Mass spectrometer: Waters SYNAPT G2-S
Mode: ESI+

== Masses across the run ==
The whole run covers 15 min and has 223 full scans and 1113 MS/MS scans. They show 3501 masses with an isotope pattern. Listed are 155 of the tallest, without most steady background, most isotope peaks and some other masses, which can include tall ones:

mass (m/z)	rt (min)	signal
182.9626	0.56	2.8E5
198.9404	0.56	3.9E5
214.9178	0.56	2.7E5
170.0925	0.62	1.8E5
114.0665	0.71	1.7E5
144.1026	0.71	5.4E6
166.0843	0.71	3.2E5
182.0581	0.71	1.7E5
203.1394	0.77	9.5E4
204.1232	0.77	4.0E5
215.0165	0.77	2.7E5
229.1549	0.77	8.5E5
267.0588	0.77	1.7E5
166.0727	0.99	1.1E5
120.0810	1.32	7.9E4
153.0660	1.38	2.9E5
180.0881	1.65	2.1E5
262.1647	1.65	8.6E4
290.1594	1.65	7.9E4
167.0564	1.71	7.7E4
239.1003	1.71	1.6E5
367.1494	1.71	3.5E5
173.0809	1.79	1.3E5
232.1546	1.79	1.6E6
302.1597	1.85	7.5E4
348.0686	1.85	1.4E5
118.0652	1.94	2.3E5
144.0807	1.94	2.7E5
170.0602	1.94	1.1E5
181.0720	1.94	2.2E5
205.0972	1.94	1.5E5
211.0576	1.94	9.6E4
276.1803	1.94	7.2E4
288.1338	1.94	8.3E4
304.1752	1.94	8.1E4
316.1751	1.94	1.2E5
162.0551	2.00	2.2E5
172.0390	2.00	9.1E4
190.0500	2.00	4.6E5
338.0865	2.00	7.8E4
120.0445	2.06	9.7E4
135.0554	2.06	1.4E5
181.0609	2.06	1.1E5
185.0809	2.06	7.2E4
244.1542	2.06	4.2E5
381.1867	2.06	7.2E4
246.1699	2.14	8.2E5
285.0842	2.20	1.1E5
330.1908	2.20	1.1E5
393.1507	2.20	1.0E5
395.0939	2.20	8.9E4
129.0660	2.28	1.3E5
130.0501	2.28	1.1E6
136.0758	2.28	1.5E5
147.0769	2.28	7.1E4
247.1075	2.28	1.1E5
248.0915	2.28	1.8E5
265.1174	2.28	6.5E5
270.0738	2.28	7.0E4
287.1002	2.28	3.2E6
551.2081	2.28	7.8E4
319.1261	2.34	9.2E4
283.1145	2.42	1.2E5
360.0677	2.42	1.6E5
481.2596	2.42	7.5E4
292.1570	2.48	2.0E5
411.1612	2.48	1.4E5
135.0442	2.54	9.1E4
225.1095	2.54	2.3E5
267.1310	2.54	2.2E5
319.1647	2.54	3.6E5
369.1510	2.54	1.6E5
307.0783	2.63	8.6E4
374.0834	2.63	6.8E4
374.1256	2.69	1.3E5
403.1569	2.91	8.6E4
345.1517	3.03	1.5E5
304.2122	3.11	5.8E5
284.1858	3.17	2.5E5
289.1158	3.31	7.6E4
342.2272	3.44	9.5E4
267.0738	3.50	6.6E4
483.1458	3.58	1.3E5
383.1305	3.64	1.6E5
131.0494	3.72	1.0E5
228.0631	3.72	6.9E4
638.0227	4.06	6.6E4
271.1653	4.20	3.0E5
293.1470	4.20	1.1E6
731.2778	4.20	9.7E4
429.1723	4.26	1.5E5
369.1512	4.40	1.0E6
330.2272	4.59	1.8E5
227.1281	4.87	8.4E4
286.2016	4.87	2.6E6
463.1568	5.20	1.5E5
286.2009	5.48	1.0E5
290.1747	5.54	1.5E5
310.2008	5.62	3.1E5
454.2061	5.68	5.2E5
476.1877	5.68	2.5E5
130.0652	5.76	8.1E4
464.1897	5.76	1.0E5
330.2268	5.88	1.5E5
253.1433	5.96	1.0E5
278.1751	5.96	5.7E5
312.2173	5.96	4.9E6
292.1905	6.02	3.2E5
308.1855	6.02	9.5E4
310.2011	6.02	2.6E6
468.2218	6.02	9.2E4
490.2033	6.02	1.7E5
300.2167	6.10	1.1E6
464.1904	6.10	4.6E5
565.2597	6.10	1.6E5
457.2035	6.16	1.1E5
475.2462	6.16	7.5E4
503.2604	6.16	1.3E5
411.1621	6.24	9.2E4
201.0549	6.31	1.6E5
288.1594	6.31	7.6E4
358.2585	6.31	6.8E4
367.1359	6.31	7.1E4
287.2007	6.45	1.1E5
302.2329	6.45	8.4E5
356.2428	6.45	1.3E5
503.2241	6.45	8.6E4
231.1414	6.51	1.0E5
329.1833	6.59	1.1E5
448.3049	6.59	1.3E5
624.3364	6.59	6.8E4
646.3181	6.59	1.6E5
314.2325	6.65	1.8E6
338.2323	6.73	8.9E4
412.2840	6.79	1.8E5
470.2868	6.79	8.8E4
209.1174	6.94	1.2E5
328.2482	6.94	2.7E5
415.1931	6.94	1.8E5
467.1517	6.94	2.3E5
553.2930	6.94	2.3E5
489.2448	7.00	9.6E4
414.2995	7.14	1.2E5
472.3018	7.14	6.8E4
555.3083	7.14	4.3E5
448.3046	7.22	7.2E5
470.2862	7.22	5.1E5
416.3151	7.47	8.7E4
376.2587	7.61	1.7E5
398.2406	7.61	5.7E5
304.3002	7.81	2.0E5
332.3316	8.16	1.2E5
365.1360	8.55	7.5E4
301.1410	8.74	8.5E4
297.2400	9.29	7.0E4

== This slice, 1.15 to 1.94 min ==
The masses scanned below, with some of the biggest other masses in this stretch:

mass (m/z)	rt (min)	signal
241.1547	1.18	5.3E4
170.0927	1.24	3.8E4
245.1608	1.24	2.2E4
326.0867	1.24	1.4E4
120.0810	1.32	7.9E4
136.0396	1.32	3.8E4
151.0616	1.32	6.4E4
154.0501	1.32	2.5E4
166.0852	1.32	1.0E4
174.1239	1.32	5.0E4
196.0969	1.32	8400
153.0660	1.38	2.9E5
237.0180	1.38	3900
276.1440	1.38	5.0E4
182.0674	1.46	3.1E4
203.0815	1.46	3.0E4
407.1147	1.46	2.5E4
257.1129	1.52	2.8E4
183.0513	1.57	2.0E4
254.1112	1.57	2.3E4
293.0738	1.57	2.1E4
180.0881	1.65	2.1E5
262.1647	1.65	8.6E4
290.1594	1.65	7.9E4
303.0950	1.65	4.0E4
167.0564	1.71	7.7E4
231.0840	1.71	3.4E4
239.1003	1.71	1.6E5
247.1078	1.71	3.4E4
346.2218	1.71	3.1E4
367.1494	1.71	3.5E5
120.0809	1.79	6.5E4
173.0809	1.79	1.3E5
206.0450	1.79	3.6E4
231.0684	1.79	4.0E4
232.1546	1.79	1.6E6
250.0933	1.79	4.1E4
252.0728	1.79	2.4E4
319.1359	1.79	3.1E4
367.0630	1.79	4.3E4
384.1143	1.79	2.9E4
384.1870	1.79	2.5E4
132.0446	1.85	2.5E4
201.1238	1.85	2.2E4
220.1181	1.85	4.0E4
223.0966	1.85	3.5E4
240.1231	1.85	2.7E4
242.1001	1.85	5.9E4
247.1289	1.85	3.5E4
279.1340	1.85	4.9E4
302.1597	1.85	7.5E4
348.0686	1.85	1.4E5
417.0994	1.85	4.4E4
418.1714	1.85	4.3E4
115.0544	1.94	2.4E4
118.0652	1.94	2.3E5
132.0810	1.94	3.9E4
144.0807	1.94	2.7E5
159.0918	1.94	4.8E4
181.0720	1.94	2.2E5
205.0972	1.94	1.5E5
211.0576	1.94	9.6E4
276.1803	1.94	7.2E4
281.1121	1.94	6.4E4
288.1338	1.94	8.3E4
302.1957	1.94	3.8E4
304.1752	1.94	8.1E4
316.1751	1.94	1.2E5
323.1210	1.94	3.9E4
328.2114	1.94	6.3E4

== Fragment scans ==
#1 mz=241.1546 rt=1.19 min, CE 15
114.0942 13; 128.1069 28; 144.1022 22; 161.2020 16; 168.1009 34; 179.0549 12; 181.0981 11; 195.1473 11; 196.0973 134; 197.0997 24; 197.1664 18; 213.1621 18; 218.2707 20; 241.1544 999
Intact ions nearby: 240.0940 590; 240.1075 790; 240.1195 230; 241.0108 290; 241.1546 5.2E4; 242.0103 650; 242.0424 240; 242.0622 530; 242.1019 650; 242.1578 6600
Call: Ion formula probably C12H21N2O3+.
Peak formulas, by exact mass:
128.1069 C7H14NO+
144.1022 C7H14NO2+ (loss of C5H7NO)
168.1009 C9H14NO2+ (loss of C3H7NO)
181.0981 C9H13N2O2+ (loss of C3H8O)
196.0973 C10H14NO3+ (loss of C2H7N)
197.1664 C11H21N2O+ (loss of CO2)
241.1544 C12H21N2O3+ precursor

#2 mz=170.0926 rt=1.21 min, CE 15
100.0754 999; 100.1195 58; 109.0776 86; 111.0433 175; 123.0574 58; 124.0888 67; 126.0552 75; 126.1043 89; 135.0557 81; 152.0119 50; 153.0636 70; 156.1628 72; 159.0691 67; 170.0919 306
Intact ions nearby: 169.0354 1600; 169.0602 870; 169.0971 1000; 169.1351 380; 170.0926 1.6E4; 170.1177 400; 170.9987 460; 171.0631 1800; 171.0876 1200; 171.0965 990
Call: Ion formula probably C7H12N3O2+.
Peak formulas, by exact mass:
100.0754 C5H10NO+ (loss of C2H2N2O)
111.0433 C6H7O2+ (loss of CH5N3)
126.0552 C6H8NO2+ (loss of CH4N2)
135.0557 C7H7N2O+ (loss of H2O + NH3)
170.0919 C7H12N3O2+ precursor

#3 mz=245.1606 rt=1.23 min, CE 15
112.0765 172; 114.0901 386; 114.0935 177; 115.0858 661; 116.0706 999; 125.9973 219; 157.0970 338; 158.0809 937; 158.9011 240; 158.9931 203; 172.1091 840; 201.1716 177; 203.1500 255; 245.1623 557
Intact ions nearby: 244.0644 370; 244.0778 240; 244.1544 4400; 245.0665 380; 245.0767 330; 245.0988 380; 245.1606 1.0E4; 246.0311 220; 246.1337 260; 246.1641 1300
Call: Ion formula probably C10H21N4O3+. The call may need more than this one scan.
Peak formulas, by exact mass:
112.0765 C6H10NO+
115.0858 C5H11N2O+
116.0706 C5H10NO2+
157.0970 C7H13N2O2+ (loss of C3H8N2O)
158.0809 C7H12NO3+ (loss of C3H9N3)
172.1091 C7H14N3O2+ (loss of C3H7NO)
201.1716 C9H21N4O+ (loss of CO2)
203.1500 C8H19N4O2+ (loss of C2H2O)
245.1623 C10H21N4O3+ precursor

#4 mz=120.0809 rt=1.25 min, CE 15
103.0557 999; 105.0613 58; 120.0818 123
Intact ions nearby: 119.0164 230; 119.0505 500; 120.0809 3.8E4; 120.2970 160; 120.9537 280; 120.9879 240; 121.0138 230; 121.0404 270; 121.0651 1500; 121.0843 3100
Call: Composition C8H10N+; not identified further. A better scan would help confirm this.
Peak formulas, by exact mass:
103.0557 C8H7+ (loss of NH3)
120.0818 C8H10N+ precursor

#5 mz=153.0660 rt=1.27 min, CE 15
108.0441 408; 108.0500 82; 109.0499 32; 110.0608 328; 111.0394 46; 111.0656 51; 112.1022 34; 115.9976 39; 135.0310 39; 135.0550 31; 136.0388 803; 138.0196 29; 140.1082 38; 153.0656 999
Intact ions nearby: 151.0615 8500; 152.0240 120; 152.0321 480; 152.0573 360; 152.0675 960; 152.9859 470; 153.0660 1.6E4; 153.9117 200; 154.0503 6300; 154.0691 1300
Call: Likely N1-Methyl-2-pyridone-5-carboxamide, Cn1cc(C(N)=O)ccc1=O (C7H8N2O2, [M+H]+). Class: Pyridines and derivatives.
Candidates for C7H8N2O2 [M+H]+, with the chance of each:
N1-Methyl-2-pyridone-5-carboxamide, Cn1cc(C(N)=O)ccc1=O: 83%
not listed: 17%
Peak formulas, by exact mass:
108.0441 C6H6NO+ (loss of CH3NO)
110.0608 C6H8NO+ (loss of HNCO)
136.0388 C7H6NO2+ (loss of NH3)
153.0656 C7H9N2O2+ precursor

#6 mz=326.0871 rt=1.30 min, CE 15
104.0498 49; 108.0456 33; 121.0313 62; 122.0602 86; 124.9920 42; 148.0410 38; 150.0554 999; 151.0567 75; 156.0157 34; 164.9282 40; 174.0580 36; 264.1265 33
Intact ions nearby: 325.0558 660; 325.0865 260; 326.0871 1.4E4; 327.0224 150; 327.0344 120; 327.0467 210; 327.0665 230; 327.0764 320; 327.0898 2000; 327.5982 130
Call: Likely formula C14H15NO8 ([M+H]+, ion C14H16NO8+). Class: Organooxygen compounds.
Peak formulas, by exact mass:
104.0498 C7H6N+
122.0602 C7H8NO+
150.0554 C8H8NO2+

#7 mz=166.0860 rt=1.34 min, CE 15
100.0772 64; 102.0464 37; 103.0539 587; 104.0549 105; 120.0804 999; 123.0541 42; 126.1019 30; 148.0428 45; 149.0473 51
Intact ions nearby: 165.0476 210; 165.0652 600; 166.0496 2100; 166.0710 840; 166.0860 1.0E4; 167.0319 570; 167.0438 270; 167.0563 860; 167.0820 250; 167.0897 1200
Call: Likely formula C9H11NO2 ([M+H]+, ion C9H12NO2+). A better scan would help confirm this.
Peak formulas, by exact mass:
103.0539 C8H7+ (loss of CH5NO2)
120.0804 C8H10N+ (loss of CH2O2)

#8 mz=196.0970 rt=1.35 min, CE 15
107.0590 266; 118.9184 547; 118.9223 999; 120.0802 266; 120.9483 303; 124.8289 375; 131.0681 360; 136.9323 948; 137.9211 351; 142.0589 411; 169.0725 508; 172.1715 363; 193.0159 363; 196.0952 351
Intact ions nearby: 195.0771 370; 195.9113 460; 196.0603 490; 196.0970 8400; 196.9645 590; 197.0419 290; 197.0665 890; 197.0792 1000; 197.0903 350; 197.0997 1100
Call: Ion formula probably C10H14NO3+. A better scan would help confirm this. Much of the strong signal is not assigned to this ion.

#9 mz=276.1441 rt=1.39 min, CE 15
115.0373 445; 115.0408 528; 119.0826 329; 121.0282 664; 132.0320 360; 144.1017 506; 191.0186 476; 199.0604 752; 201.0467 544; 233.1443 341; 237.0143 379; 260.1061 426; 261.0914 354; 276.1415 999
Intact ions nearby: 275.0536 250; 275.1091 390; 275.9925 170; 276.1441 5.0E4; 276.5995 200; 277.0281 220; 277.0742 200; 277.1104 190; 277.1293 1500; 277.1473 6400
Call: Mass differences fit C5H8O4 to 144.1017. No formula scored well. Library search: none.

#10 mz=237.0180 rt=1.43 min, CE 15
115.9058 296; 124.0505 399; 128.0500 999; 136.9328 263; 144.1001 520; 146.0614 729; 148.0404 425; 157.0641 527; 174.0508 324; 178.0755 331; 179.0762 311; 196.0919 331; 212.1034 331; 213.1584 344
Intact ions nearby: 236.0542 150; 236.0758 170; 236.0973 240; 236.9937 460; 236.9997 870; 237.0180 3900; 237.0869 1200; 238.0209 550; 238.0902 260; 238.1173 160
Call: No formula scored well. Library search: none. The spectrum may be mixed.

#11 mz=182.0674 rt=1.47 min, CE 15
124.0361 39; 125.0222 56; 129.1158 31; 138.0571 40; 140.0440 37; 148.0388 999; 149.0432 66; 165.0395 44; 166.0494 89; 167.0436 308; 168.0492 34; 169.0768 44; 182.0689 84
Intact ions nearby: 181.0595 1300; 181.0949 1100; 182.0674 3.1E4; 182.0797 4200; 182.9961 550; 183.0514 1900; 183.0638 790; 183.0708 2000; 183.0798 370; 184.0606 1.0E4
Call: Likely formula C6H7N5O2 ([M+H]+, ion C6H8N5O2+).
Peak formulas, by exact mass:
165.0395 C6H5N4O2+ (loss of NH3)
182.0689 C6H8N5O2+ precursor

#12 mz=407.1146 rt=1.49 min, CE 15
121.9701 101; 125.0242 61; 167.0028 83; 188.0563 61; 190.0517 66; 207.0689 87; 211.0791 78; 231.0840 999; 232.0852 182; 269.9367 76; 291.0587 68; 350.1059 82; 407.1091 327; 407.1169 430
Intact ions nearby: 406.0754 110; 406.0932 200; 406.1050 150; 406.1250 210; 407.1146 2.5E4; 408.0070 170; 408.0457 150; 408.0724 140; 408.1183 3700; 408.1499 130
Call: Ion formula probably C14H24NaO12+. A better scan would help confirm this.
Peak formulas, by exact mass:
125.0242 C6H5O3+
231.0840 C8H16NaO6+
407.1169 C14H24NaO12+ precursor

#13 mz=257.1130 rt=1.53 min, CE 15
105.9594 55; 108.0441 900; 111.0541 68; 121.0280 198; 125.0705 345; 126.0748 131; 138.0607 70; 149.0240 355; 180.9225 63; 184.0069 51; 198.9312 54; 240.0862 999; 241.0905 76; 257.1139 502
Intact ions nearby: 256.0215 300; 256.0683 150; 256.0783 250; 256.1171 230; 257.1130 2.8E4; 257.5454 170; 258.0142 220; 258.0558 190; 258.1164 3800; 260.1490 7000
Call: Ion formula probably C11H17N2O5+.
Candidates for C11H16N2O5 [M+H]+, with the chance of each:
1-(beta-Ribofuranosyl)-1,4-dihydronicotinamide, NC(=O)C1=CN(C2OC(CO)C(O)C2O)C=CC1: 47%
not listed: 53%
Peak formulas, by exact mass:
108.0441 C6H6NO+
111.0541 C5H7N2O+
121.0280 C7H5O2+
125.0705 C6H9N2O+
149.0240 C8H5O3+
240.0862 C11H14NO5+ (loss of NH3)
257.1139 C11H17N2O5+ precursor

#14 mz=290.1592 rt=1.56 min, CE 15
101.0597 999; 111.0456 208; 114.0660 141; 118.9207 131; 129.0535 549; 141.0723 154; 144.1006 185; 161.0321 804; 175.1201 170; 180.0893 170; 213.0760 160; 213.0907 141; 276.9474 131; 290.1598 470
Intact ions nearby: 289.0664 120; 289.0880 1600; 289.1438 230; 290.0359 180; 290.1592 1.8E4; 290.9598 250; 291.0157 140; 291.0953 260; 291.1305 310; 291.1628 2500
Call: Ion formula probably C13H24NO6+. A better scan would help confirm this.
Peak formulas, by exact mass:
101.0597 C5H9O2+
129.0535 C6H9O3+
144.1006 C7H14NO2+
213.0760 C10H13O5+
290.1598 C13H24NO6+ precursor

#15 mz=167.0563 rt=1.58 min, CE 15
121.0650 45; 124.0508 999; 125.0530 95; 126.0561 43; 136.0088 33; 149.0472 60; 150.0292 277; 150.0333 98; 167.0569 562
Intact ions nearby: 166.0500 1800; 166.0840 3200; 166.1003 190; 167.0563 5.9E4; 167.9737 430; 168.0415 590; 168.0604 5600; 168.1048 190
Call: Likely formula C6H6N4O2 ([M+H]+, ion C6H7N4O2+). Class: Imidazopyrimidines. A better scan would help confirm this.
Candidates for C6H6N4O2 [M+H]+, with the chance of each:
7-methylxanthine, Cn1cnc2nc(O)nc(O)c21: 44%
3-Methylxanthine, Cn1c(=O)[nH]c(=O)c2[nH]cnc21: 6%
9-Methylxanthine, Cn1cnc2c(=O)[nH]c(=O)[nH]c21: 3%
not listed: 47%
Peak formulas, by exact mass:
124.0508 C5H6N3O+ (loss of HNCO)
149.0472 C6H5N4O+ (loss of H2O)
150.0292 C6H4N3O2+ (loss of NH3)
167.0569 C6H7N4O2+ precursor

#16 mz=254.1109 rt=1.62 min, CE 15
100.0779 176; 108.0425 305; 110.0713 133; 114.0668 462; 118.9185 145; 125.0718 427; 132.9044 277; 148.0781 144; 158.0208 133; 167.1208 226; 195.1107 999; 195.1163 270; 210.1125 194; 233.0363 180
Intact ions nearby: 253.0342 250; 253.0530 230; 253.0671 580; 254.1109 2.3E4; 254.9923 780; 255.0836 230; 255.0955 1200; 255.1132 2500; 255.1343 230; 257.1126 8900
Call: No formula scored well. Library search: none.

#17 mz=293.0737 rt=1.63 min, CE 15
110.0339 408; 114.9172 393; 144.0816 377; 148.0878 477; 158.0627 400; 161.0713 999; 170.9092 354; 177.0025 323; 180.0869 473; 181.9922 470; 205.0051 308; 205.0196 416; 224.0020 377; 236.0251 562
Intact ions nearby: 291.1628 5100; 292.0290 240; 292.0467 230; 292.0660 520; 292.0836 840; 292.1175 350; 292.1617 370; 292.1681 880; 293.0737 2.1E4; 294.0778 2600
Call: By mass alone: 144.0816 C10H10N+, 110.0339 C4H4N3O+. No formula scored well. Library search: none.

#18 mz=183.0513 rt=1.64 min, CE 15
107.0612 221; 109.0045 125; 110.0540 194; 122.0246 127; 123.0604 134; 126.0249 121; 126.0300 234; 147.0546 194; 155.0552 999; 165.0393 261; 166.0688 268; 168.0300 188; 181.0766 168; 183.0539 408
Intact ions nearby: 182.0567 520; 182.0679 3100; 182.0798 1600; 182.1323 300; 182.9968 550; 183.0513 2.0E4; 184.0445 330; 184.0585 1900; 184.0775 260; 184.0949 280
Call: Tentatively 1-methyluric acid, Cn1c(=O)[nH]c2[nH]c(=O)[nH]c2c1=O or a related isomer (C6H6N4O3, [M+H]+).

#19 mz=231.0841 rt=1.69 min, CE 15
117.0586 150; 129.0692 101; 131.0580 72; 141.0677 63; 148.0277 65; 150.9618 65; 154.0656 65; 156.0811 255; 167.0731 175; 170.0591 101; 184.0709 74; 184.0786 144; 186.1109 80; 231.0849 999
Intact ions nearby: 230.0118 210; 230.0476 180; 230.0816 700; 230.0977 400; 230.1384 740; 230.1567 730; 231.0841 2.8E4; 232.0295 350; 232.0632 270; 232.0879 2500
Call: Ion formula probably C10H15O6+. May be an in-source fragment.

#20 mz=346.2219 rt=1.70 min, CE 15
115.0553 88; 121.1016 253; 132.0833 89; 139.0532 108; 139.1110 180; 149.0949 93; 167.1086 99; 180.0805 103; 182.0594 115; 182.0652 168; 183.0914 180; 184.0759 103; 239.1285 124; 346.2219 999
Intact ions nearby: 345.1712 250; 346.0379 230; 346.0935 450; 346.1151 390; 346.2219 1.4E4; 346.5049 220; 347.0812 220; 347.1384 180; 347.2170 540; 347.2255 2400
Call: By mass alone: 121.1016 C9H13+, 115.0553 C9H7+. No formula scored well. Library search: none.

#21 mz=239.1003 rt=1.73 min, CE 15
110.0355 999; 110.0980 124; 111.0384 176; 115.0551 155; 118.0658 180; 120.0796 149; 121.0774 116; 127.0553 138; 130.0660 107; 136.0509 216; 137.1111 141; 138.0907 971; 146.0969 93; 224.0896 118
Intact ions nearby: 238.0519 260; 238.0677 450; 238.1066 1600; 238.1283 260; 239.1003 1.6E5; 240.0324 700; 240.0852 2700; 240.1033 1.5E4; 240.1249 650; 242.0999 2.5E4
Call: No formula scored well. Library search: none.

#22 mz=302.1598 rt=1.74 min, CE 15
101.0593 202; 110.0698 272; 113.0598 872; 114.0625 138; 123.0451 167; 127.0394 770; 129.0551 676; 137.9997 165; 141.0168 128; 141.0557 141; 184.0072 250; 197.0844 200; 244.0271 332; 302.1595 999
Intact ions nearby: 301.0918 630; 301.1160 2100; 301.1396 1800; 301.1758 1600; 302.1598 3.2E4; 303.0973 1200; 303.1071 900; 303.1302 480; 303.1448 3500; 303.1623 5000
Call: Ion formula probably C14H24NO6+.
Peak formulas, by exact mass:
101.0593 C5H9O2+
113.0598 C6H9O2+
123.0451 C7H7O2+
127.0394 C6H7O3+
129.0551 C6H9O3+
141.0557 C7H9O3+
302.1595 C14H24NO6+ precursor

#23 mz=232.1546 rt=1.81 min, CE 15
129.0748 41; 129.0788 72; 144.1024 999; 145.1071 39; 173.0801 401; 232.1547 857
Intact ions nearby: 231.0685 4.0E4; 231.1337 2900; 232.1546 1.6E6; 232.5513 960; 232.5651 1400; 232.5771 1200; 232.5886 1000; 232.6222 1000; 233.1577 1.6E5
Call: Ion formula probably C11H22NO4+.
Peak formulas, by exact mass:
144.1024 C7H14NO2+ (loss of C4H8O2)
173.0801 C8H13O4+ (loss of C3H9N)
232.1547 C11H22NO4+ precursor

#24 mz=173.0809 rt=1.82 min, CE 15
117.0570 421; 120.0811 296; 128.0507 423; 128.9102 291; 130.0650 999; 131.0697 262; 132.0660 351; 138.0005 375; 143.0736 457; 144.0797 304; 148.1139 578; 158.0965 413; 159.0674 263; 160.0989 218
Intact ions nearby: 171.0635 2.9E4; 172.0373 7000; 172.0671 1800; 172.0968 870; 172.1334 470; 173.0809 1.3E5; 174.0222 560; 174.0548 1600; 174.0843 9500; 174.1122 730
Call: Elutes with scan 23, whose fragments include this mass, so it may be a piece broken off in the ion source. Going by this scan only: By mass alone: 132.0660 C5H10NO3+, 130.0650 C9H8N+, 120.0811 C8H10N+. No formula scored well. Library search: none.

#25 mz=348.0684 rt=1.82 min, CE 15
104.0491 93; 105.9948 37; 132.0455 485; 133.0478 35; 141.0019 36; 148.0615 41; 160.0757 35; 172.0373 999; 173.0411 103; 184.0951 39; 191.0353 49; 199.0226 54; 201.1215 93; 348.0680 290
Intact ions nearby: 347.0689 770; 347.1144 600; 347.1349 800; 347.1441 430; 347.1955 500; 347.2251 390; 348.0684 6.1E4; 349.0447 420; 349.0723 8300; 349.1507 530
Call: Likely formula C14H15NO8 ([M+Na]+, ion C14H15NNaO8+).
Candidates for C14H15NO8 [M+Na]+, with the chance of each:
Dihyroxy-1H-indole glucuronide I, O=C(O)C1OC(Oc2cc3[nH]ccc3cc2O)C(O)C(O)C1O: 5%
O=C(O)C1OC(OC2C=NOc3ccccc32)C(O)C(O)C1O (in silico): 5%
not listed: 90%
Peak formulas, by exact mass:
104.0491 C7H6N+
132.0455 C8H6NO+
148.0615 C5H10NO4+
172.0373 C8H7NNaO2+
191.0353 C10H7O4+
348.0680 C14H15NNaO8+ precursor

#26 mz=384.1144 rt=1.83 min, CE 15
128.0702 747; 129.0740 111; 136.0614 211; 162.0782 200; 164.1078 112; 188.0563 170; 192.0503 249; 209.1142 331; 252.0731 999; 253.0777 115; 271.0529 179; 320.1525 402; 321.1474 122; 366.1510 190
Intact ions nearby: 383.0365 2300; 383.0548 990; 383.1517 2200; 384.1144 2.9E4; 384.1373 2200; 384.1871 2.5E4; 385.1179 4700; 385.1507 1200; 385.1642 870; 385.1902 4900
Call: Likely S-N6-succinyladenosine, O=C(O)CC(Nc1ncnc2c1ncn2C1OC(CO)C(O)C1O)C(=O)O (C14H17N5O8, [M+H]+). The spectrum may be mixed.
Candidates for C14H17N5O8 [M+H]+, with the chance of each:
S-N6-succinyladenosine, O=C(O)CC(Nc1ncnc2c1ncn2C1OC(CO)C(O)C1O)C(=O)O: 83%
not listed: 17%
Peak formulas, by exact mass:
128.0702 C6H10NO2+
162.0782 C7H8N5+
164.1078 C10H14NO+
252.0731 C9H10N5O4+ (*n1cnc2c(NC(CC(=O)O)C(=O)O)ncnc21)

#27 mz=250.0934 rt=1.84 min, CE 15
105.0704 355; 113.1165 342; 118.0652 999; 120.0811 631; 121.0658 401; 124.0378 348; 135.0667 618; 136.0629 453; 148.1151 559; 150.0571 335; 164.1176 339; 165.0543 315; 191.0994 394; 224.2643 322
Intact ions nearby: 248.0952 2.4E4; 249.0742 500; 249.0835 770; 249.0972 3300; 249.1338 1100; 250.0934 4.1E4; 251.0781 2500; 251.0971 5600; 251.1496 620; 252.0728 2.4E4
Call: Likely formula C10H11N5O3 ([M+H]+, ion C10H12N5O3+). A better scan would help confirm this.
Peak formulas, by exact mass:
118.0652 C8H8N+
120.0811 C8H10N+
135.0667 C6H7N4+
136.0629 C5H6N5+

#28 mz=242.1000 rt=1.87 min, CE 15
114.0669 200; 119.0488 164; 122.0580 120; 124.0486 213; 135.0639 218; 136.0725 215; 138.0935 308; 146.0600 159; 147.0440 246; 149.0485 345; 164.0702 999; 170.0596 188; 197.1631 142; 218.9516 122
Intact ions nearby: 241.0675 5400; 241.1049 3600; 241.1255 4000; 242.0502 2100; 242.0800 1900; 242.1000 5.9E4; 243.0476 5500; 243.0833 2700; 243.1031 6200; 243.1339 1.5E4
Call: Likely pantothenic acid, CC(C)(CO)C(O)C(=O)NCCC(=O)O (C9H17NO5, [M+Na]+). Another ion of the same compound would help confirm this.
Peak formulas, by exact mass:
119.0488 C8H7O+
122.0580 C5H9NNaO+
135.0639 C5H11O4+
136.0725 C6H11NNaO+
146.0600 C9H8NO+
147.0440 C9H7O2+
164.0702 C9H10NO2+

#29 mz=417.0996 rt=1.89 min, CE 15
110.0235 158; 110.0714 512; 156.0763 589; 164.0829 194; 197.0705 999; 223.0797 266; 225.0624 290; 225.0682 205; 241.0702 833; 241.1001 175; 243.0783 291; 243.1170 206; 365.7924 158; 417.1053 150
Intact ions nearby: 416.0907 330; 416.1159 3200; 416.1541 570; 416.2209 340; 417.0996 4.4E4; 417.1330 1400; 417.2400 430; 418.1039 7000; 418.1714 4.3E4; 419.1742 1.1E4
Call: Tentative formulas, best first: C20H16F3N4OS+ 0.81. Under C20H16F3N4OS+: assigned ions: 197.0705 C12H9N2O+, 164.0829 C8H10N3O+. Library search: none.

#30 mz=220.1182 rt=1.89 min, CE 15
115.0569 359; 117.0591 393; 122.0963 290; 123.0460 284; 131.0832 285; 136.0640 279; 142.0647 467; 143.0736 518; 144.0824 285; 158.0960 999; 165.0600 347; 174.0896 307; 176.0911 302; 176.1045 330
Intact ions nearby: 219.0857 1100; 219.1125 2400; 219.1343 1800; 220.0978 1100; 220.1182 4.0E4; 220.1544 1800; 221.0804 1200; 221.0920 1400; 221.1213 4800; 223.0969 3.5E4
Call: Elutes with scan 28, and the two masses fit one molecule, C9H17NO5, as [M+Na]+ there and [M+H]+ here. The ion is then C9H18NO5+.

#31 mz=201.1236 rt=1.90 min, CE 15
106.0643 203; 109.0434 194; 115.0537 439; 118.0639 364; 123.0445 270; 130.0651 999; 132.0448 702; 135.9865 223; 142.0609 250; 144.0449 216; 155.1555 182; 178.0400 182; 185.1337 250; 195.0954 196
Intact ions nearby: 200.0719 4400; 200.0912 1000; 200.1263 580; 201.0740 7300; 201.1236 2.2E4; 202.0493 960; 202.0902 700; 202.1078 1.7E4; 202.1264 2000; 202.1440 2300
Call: No formula scored well. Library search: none.

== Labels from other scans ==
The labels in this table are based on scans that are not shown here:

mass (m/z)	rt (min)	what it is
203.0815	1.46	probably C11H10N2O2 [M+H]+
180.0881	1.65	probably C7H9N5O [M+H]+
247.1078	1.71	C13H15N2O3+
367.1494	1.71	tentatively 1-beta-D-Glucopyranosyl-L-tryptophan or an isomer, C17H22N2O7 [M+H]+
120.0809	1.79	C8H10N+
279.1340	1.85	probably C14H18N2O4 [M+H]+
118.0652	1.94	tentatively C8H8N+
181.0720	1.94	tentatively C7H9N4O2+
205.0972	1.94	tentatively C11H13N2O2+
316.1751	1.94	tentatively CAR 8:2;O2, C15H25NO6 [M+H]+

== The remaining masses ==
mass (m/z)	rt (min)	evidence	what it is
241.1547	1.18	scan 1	tentatively C12H21N2O3+
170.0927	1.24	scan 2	tentatively C7H12N3O2+
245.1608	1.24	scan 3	tentatively C10H21N4O3+
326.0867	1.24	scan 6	probably C14H15NO8 [M+H]+
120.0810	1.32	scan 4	probably C8H10N+
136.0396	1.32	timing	probably [M+H-NH3]+ of the molecule that gives 153.0660 (likely N1-Methyl-2-pyridone-5-carboxamide)
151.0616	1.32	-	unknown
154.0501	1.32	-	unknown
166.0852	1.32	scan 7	probably C9H11NO2 [M+H]+
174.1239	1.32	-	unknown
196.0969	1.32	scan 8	tentatively C10H14NO3+ (the spectrum may be mixed)
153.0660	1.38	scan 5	likely N1-Methyl-2-pyridone-5-carboxamide, C7H8N2O2 [M+H]+
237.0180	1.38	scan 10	unknown
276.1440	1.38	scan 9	unknown
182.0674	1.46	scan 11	probably C6H7N5O2 [M+H]+
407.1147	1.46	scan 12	tentatively C14H24NaO12+
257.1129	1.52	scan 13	tentatively C11H17N2O5+
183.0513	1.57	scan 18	tentatively 1-methyluric acid or an isomer, C6H6N4O3 [M+H]+
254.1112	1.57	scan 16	unknown
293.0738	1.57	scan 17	unknown
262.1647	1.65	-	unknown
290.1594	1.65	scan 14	tentatively C13H24NO6+
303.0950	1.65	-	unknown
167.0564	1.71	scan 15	probably C6H6N4O2 [M+H]+
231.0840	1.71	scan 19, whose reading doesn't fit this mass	likely an ethoxylated polymer, in a series 44.026 Da apart in neutral mass
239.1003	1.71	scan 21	unknown
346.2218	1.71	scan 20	unknown
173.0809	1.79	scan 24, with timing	probably an in-source fragment of the molecule that gives 232.1546 (tentatively C11H22NO4+)
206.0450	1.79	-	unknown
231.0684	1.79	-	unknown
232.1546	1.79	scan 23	tentatively C11H22NO4+
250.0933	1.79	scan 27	probably C10H11N5O3 [M+H]+
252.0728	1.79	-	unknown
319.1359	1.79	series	likely an ethoxylated polymer, in a series 44.026 Da apart in neutral mass
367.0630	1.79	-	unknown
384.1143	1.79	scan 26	likely S-N6-succinyladenosine, C14H17N5O8 [M+H]+ (the spectrum may be mixed)
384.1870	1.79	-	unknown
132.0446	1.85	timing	probably an in-source fragment of the molecule that gives 348.0686 (C14H15NO8)
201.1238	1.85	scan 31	unknown
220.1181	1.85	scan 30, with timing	probably [M+H]+ of the molecule that gives 242.1001 (likely pantothenic acid)
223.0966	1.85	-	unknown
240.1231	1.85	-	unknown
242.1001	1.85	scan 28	likely pantothenic acid, C9H17NO5 [M+Na]+
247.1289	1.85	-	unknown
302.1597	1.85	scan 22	tentatively C14H24NO6+
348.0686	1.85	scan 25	probably C14H15NO8 [M+Na]+
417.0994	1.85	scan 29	unknown
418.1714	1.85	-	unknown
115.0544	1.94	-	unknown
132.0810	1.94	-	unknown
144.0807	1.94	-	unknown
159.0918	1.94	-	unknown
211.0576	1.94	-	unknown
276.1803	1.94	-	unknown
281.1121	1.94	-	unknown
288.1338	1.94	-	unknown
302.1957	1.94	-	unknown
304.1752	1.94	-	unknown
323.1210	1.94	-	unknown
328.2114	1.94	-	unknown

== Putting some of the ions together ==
- At 1.38 min, 2 masses probably come from one molecule, likely N1-Methyl-2-pyridone-5-carboxamide (C7H8N2O2): 153.0660 [M+H]+ and 136.0396 [M+H-NH3]+.
- At 1.85 min, 2 masses probably come from one molecule, likely pantothenic acid (C9H17NO5): 242.1001 [M+Na]+ and 220.1181 [M+H]+.
- At 1.85 min, 2 masses probably come from one molecule, C14H15NO8: 348.0686 [M+Na]+ and 132.0446 fragment.